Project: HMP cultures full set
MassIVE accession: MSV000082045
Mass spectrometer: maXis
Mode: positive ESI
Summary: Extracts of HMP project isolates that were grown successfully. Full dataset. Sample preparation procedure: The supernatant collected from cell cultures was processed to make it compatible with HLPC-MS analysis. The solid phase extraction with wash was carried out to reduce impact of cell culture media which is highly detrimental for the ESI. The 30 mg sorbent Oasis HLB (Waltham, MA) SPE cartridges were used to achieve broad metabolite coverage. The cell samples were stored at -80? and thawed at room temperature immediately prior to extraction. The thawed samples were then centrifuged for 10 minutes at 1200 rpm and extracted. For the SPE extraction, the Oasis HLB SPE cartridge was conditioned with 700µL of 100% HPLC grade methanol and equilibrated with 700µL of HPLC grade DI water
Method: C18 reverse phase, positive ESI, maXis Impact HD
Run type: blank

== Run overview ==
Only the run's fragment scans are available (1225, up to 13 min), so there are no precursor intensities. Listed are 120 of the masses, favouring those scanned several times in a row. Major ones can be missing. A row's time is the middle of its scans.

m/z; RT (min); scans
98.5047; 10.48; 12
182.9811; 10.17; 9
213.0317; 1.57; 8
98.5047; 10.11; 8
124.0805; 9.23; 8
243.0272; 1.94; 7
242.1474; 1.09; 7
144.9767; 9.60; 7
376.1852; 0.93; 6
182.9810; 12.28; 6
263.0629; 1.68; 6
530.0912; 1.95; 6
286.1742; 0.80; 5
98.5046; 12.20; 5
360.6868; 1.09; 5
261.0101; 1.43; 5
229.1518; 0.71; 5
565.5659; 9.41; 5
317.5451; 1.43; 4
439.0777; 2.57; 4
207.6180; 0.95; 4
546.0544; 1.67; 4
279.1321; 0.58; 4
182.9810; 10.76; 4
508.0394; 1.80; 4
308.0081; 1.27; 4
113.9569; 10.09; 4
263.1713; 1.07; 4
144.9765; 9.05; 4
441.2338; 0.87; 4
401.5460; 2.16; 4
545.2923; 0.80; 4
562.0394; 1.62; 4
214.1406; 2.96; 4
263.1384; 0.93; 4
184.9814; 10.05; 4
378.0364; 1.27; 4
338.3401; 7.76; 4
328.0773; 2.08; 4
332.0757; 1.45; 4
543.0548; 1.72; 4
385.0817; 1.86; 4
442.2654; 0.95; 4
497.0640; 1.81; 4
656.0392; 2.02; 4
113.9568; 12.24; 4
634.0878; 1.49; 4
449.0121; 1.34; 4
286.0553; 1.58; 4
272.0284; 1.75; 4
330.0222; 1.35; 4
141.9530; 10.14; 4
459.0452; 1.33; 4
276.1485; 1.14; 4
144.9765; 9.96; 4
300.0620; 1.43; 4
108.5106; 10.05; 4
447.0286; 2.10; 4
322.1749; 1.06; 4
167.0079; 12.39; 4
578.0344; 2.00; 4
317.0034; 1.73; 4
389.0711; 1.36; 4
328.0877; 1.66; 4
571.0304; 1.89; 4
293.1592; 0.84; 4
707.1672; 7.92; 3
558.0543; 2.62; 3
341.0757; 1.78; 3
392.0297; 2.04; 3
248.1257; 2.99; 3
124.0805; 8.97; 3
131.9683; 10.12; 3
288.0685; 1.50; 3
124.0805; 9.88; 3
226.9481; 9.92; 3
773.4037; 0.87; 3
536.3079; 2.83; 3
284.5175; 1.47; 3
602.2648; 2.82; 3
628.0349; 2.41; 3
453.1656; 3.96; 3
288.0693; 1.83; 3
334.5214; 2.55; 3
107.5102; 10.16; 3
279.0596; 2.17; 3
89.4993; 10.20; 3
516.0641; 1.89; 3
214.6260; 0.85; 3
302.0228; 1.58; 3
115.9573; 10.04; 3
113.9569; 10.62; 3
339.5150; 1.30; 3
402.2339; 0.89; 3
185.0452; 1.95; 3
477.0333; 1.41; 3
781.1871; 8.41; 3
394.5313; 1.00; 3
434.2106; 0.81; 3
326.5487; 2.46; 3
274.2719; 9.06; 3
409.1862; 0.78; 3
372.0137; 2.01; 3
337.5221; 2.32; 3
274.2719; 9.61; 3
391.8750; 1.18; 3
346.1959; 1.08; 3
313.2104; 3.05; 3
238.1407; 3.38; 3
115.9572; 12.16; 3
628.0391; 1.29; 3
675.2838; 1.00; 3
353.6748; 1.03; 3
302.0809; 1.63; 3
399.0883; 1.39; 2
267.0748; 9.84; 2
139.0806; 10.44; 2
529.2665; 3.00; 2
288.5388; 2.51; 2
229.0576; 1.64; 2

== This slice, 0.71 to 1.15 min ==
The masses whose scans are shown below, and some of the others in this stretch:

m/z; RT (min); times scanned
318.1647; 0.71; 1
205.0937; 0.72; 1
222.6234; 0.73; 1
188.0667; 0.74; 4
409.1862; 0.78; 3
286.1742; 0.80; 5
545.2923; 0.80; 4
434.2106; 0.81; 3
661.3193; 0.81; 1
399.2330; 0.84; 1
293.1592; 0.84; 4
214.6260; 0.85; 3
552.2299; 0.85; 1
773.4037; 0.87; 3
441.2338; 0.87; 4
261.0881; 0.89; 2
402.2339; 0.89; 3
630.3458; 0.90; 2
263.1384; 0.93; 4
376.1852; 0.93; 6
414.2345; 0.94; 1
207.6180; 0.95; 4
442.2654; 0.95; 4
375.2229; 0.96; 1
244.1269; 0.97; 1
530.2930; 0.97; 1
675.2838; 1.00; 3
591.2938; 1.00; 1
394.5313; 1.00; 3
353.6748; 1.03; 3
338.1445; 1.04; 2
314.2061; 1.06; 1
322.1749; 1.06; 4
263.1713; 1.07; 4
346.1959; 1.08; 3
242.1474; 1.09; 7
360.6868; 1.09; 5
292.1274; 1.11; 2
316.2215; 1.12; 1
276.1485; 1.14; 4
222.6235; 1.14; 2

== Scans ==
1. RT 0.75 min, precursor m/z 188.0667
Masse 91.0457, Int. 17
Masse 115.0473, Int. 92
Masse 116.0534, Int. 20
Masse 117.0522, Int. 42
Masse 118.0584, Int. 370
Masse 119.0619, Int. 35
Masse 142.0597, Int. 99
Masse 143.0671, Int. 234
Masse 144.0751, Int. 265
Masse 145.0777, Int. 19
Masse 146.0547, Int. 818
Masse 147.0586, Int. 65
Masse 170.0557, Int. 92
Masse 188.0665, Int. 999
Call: Mass differences fit H2O to 170.0557, C2H2O to 146.0547. Low-mass fragments fit 144.0751 C5H10N3O2+, 142.0597 C5H8N3O2+. No confident formula. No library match.

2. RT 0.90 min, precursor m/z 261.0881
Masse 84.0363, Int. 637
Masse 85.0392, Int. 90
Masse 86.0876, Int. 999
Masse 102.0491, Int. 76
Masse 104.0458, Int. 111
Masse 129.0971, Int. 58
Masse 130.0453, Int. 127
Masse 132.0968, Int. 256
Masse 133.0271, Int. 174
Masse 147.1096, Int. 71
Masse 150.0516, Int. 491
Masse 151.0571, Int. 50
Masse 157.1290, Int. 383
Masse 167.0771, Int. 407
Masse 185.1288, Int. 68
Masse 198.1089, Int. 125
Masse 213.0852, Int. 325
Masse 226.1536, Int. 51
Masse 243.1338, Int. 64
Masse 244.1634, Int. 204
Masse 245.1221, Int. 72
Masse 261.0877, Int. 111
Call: Tentative composition C10H17N2O4S+.

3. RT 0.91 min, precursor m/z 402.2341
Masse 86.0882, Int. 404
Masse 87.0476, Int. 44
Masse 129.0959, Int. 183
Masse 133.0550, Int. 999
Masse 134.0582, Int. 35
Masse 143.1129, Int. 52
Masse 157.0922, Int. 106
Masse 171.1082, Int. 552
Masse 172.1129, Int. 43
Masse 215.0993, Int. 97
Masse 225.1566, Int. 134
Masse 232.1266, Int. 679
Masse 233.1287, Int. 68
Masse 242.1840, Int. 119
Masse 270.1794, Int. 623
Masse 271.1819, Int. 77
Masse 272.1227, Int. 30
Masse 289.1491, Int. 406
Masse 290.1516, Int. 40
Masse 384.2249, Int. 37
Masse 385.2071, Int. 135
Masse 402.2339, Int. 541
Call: C17H32N5O6+; most likely C17H31N5O6 as [M+H]+. No structure assigned.

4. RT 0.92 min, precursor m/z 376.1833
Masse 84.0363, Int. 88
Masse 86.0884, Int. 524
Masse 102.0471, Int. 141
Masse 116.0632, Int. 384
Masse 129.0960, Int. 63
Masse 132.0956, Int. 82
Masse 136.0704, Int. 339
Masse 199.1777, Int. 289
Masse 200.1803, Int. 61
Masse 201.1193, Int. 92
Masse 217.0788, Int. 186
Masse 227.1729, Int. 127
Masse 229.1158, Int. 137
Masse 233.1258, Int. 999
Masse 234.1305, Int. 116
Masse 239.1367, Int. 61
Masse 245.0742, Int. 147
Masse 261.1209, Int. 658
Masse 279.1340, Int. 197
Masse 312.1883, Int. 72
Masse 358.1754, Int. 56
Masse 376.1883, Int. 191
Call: C19H26N3O5+; most likely C19H25N3O5 as [M+H]+. No structure assigned. This scan alone may not settle the call. (p = 0.82).
Fragment ions: 376.1883 C19H26N3O5+ precursor | 358.1754 C19H24N3O4+ (loss of H2O) | 279.1340 C14H19N2O4+ (loss of C5H7NO) | 261.1209 C14H17N2O3+ (loss of C5H9NO2) | 239.1367 C12H19N2O3+ (loss of C7H7NO2) | 229.1158 C10H17N2O4+ (loss of C9H9NO) | 136.0704 C3H10N3O3+ | 102.0471 C8H6+•
Ranked candidates for C19H25N3O5 [M+H]+: Pro-Tyr-Pro, O=C(NC(Cc1ccc(O)cc1)C(=O)N1CCCC1C(=O)O)C1CCCN1 14% | other 86%

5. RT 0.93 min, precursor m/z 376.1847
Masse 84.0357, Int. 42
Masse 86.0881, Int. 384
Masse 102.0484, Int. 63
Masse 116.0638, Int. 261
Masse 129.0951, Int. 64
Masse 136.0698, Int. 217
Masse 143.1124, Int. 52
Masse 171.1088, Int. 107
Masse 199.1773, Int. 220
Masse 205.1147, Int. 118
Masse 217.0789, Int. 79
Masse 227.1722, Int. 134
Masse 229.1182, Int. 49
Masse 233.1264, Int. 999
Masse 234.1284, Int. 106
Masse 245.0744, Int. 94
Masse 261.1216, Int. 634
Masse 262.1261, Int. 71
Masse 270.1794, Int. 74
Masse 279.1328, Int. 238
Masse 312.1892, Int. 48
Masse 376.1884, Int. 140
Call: C19H26N3O5+; most likely C19H25N3O5 as [M+H]+. No structure assigned. This scan alone may not settle the call. (p = 0.89).
Fragment ions: 376.1884 C19H26N3O5+ precursor | 279.1328 C14H19N2O4+ (loss of C5H7NO) | 261.1216 C14H17N2O3+ (loss of C5H9NO2) | 233.1264 C13H17N2O2+ (loss of C6H9NO3) | 229.1182 C10H17N2O4+ (loss of C9H9NO)
Ranked candidates for C19H25N3O5 [M+H]+: Pro-Tyr-Pro, O=C(NC(Cc1ccc(O)cc1)C(=O)N1CCCC1C(=O)O)C1CCCN1 14% | other 86%

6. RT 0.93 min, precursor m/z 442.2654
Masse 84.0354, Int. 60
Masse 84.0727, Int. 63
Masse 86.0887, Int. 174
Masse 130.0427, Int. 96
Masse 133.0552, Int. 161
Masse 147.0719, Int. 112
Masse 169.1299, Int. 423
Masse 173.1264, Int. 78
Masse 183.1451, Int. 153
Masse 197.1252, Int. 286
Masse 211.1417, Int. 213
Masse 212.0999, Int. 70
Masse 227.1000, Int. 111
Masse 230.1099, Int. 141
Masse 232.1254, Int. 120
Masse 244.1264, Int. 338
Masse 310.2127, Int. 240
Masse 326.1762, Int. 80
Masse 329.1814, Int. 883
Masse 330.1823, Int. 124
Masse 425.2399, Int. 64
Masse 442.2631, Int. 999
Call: C20H36N5O6+; most likely C20H35N5O6 as [M+H]+. No structure assigned. (p = 0.78).
Fragment ions: 442.2631 C20H36N5O6+ precursor | 425.2399 C20H33N4O6+ (loss of NH3) | 329.1814 C14H25N4O5+ (loss of C6H11NO) | 310.2127 C16H28N3O3+ (loss of C4H8N2O3) | 227.1000 C8H13N5O3+• | 211.1417 C9H17N5O+• | 197.1252 C5H17N4O4+

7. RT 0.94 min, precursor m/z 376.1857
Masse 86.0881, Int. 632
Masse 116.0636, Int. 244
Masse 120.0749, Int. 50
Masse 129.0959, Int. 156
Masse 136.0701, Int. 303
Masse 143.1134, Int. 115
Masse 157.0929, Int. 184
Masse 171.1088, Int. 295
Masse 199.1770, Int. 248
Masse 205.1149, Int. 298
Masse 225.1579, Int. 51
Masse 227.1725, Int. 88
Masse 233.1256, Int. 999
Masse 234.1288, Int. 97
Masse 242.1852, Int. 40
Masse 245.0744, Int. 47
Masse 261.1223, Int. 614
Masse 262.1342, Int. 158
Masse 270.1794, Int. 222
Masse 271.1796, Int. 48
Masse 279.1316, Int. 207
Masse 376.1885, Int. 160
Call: Composition C19H26N3O5+; not identified further. This scan alone may not settle the call.

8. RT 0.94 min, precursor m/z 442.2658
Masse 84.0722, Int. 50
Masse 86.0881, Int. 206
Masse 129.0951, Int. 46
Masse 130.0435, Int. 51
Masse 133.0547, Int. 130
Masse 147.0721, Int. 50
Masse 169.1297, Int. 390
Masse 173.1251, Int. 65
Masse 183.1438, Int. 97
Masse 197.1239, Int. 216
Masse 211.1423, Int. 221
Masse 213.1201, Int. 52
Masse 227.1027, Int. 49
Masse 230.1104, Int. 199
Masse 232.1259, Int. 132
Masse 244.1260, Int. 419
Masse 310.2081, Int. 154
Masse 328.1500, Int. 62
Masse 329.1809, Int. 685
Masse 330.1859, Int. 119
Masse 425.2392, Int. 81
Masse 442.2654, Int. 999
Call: C20H36N5O6+; most likely C20H35N5O6 as [M+H]+. No structure assigned. (p = 0.78).
Fragment ions: 442.2654 C20H36N5O6+ precursor | 425.2392 C20H33N4O6+ (loss of NH3) | 329.1809 C14H25N4O5+ (loss of C6H11NO) | 328.1500 C14H22N3O6+ (loss of C6H14N2) | 310.2081 C11H28N5O5+ (loss of C9H8O) | 244.1260 C5H18N5O6+ (loss of C15H18) | 227.1027 C10H15N2O4+ | 213.1201 C5H17N4O5+ | 197.1239 C5H17N4O4+

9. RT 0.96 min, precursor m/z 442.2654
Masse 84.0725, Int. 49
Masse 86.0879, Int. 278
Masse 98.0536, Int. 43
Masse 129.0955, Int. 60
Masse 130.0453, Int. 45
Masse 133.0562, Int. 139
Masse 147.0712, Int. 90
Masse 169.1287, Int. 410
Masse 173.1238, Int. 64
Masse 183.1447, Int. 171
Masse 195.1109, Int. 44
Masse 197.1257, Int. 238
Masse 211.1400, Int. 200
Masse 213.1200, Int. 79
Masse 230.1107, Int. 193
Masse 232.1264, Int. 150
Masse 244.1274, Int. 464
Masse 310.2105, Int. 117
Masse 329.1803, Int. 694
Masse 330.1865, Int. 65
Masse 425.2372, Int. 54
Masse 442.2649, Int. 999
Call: C20H36N5O6+; most likely C20H35N5O6 as [M+H]+. No structure assigned. (p = 0.79).
Fragment ions: 442.2649 C20H36N5O6+ precursor | 425.2372 C20H33N4O6+ (loss of NH3) | 329.1803 C14H25N4O5+ (loss of C6H11NO) | 310.2105 C16H28N3O3+ (loss of C4H8N2O3) | 244.1274 C10H18N3O4+ (loss of C10H18N2O2) | 213.1200 C5H17N4O5+ | 211.1400 C6H19N4O4+ | 197.1257 C8H15N5O+•

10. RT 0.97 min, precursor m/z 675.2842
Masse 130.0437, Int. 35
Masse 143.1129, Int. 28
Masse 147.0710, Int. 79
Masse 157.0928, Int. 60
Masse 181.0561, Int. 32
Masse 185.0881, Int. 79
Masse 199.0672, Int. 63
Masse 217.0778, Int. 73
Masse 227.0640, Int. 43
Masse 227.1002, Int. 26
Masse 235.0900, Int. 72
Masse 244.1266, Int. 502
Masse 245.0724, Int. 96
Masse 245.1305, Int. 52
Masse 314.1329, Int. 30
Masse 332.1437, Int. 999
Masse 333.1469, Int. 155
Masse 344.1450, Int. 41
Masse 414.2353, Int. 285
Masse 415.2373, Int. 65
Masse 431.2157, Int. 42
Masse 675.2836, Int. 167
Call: C27H43N6O14+; most likely C27H42N6O14 as [M+H]+. No structure assigned. (p = 0.92). Likely class: Polypeptides. This scan alone may not settle the call.
Fragment ions: 675.2836 C27H43N6O14+ precursor | 245.0724 C4H13N4O8+

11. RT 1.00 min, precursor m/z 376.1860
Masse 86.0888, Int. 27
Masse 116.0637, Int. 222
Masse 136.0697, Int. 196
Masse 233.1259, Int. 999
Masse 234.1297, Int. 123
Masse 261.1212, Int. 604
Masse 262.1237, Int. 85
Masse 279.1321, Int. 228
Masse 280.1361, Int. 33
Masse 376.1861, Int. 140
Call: Likely Pro-Tyr-Pro, O=C(NC(Cc1ccc(O)cc1)C(=O)N1CCCC1C(=O)O)C1CCCN1 or a close isomer (C19H25N3O5, [M+H]+). (p = 0.71).
Fragment ions: 376.1861 C19H26N3O5+ precursor | 279.1321 C14H19N2O4+ (loss of C5H7NO) | 261.1212 C14H17N2O3+ (loss of C5H9NO2)

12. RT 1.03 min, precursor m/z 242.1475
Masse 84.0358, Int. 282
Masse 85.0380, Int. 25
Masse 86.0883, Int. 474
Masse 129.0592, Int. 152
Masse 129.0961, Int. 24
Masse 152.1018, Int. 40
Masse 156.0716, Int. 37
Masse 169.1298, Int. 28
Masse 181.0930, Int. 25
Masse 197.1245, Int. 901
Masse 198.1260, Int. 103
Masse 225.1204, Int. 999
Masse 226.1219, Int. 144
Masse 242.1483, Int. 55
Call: Mass differences fit NH3 to 225.1204, CH3NO to 197.1245. No confident formula. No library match.

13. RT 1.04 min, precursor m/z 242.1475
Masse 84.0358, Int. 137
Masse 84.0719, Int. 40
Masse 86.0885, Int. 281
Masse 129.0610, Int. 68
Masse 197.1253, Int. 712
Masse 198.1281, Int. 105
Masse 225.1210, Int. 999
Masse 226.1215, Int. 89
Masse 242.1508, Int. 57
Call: C11H20N3O3+; most likely C11H19N3O3 as [M+H]+. No structure assigned. Some main peaks are unassigned, so the spectrum may be mixed.

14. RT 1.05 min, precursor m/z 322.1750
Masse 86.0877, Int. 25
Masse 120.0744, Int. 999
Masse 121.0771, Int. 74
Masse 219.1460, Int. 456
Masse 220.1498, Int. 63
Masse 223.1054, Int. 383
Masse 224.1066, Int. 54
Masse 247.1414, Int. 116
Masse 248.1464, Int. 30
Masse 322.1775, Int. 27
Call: Tentative composition C16H24N3O4+. This scan alone may not settle the call. Some main peaks are unassigned, so the spectrum may be mixed.

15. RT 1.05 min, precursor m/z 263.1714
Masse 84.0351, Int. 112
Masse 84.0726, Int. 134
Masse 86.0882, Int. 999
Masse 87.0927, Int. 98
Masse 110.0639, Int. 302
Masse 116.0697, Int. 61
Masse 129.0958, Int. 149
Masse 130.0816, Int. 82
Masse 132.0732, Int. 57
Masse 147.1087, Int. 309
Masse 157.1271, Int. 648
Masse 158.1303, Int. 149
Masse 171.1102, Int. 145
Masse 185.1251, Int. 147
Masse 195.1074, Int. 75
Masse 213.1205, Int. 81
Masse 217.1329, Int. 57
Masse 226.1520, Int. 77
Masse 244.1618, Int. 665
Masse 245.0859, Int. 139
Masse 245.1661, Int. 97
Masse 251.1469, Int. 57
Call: Mass differences fit C6H6 to 185.1251. Low-mass fragments fit 116.0697 C5H10NO2+. No confident formula. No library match.

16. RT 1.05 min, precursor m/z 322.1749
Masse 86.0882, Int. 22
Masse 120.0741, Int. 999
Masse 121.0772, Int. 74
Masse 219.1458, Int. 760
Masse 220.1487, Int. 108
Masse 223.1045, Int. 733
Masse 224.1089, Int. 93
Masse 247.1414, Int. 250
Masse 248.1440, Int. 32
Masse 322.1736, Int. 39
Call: Tentative composition C16H24N3O4+. This scan alone may not settle the call. Some main peaks are unassigned, so the spectrum may be mixed.

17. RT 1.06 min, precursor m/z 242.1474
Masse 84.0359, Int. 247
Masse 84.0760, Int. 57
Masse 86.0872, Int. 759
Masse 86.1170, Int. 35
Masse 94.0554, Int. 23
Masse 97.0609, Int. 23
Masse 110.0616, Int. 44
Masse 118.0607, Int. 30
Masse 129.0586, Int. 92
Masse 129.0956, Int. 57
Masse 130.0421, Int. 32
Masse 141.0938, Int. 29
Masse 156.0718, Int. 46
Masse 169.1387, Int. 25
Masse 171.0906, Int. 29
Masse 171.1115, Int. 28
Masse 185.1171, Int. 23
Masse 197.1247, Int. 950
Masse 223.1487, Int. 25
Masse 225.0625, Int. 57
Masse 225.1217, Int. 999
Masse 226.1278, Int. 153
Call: C11H20N3O3+; most likely C11H19N3O3 as [M+H]+. No structure assigned. Some main peaks are unassigned, so the spectrum may be mixed.

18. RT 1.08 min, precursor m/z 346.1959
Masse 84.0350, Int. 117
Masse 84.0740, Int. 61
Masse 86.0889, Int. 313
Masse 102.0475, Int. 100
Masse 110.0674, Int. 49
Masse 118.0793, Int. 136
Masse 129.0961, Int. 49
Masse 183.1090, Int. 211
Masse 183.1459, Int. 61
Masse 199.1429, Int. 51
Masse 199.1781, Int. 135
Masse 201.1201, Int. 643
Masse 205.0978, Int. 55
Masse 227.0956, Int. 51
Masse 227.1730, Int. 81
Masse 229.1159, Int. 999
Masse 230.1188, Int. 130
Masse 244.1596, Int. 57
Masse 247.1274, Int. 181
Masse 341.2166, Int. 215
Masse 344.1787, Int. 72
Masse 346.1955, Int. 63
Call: C15H28N3O6+; most likely C15H27N3O6 as [M+H]+. No structure assigned.

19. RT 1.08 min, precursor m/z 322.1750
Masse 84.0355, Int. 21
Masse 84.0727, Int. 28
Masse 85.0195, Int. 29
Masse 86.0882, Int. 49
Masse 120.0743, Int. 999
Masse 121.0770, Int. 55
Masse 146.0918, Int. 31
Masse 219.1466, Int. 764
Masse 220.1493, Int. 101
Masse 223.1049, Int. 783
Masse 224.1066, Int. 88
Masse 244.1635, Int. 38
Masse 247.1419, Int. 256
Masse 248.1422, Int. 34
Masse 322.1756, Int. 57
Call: Composition C16H24N3O4+; not identified further. This scan alone may not settle the call. Some main peaks are unassigned, so the spectrum may be mixed.

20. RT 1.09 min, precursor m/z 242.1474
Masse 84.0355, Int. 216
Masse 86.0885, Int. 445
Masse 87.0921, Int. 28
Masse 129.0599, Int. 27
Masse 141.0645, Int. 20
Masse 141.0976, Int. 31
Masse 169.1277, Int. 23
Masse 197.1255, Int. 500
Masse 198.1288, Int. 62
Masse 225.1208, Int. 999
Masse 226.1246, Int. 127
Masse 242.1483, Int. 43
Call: Mass differences fit NH3 to 225.1208, CH3NO to 197.1255. No confident formula. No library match.

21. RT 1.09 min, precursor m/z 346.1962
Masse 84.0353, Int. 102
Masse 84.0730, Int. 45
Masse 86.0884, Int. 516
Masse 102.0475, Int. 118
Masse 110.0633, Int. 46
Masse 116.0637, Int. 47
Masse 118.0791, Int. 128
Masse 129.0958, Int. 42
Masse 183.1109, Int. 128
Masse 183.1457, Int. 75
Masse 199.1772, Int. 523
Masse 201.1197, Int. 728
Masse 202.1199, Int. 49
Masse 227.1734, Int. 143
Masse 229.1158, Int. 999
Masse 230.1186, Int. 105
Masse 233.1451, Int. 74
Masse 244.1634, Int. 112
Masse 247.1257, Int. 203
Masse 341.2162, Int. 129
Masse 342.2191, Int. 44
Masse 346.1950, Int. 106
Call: C15H28N3O6+; most likely C15H27N3O6 as [M+H]+. No structure assigned.

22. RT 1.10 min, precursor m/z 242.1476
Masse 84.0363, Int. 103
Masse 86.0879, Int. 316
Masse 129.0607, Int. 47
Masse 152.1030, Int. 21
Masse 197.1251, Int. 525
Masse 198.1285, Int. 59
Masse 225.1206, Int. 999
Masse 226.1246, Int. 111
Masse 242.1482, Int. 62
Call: Tentative composition C6H20N5O5+. Possibly formed in the source.

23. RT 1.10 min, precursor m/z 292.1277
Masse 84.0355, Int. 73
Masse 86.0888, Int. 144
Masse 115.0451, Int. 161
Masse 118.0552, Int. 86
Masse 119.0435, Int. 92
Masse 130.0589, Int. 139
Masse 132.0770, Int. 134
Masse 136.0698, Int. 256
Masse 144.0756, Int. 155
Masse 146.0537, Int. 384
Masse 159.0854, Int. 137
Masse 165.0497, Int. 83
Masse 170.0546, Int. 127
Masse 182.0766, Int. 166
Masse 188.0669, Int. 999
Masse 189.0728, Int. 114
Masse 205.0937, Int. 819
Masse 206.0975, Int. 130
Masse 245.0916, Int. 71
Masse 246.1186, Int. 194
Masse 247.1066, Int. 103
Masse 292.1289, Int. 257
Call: C14H18N3O4+; most likely C14H17N3O4 as [M+H]+. No structure assigned. Some main peaks are unassigned, so the spectrum may be mixed.

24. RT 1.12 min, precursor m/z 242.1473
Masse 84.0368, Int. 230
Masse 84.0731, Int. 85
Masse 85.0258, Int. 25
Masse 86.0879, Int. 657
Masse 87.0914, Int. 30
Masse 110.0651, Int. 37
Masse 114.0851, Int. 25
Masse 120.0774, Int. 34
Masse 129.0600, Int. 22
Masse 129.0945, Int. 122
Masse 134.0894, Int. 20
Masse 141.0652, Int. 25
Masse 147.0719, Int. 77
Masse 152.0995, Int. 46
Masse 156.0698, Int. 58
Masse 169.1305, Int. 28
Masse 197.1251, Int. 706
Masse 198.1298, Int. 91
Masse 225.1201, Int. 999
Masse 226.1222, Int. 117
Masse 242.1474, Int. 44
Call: Tentative composition C6H20N5O5+. Possibly formed in the source. (p = 0.63).
Fragment ions: 242.1474 C6H20N5O5+ precursor | 225.1201 C6H17N4O5+ (loss of NH3) | 197.1251 C5H17N4O4+ (loss of CH3NO)

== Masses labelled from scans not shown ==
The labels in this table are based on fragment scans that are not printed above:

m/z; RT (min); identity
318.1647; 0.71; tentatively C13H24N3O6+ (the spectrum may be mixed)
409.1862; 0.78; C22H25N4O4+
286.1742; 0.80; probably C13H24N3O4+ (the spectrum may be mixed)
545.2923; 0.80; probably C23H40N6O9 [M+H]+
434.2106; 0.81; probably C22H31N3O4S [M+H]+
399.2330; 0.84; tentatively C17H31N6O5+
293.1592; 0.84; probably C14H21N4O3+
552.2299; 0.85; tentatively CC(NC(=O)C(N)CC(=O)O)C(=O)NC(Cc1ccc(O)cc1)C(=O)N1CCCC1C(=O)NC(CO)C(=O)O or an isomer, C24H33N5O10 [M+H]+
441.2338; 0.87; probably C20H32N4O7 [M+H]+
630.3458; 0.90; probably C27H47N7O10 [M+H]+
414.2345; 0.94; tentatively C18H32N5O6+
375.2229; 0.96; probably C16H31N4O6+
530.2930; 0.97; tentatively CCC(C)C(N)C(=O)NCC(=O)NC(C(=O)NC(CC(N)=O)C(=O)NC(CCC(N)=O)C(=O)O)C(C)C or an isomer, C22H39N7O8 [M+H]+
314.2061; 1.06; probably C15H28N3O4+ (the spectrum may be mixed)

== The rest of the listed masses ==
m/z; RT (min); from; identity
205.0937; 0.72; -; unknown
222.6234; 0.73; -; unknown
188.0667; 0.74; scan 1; unknown
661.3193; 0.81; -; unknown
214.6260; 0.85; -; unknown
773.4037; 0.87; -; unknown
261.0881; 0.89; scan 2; tentatively C10H17N2O4S+
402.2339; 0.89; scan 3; probably C17H31N5O6 [M+H]+
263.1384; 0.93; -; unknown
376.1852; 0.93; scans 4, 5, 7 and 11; likely Pro-Tyr-Pro or an isomer, C19H25N3O5 [M+H]+
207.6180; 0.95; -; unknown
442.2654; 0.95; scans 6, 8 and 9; probably C20H35N5O6 [M+H]+
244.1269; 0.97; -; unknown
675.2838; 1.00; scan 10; probably C27H42N6O14 [M+H]+
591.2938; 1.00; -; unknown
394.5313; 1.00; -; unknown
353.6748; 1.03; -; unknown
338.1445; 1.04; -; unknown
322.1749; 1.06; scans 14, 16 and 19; tentatively C16H24N3O4+ (the spectrum may be mixed)
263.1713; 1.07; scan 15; unknown
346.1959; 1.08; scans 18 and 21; probably C15H27N3O6 [M+H]+
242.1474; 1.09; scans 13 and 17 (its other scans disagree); probably C11H19N3O3 [M+H]+ (the spectrum may be mixed)
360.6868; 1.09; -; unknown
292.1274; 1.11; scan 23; probably C14H17N3O4 [M+H]+ (the spectrum may be mixed)
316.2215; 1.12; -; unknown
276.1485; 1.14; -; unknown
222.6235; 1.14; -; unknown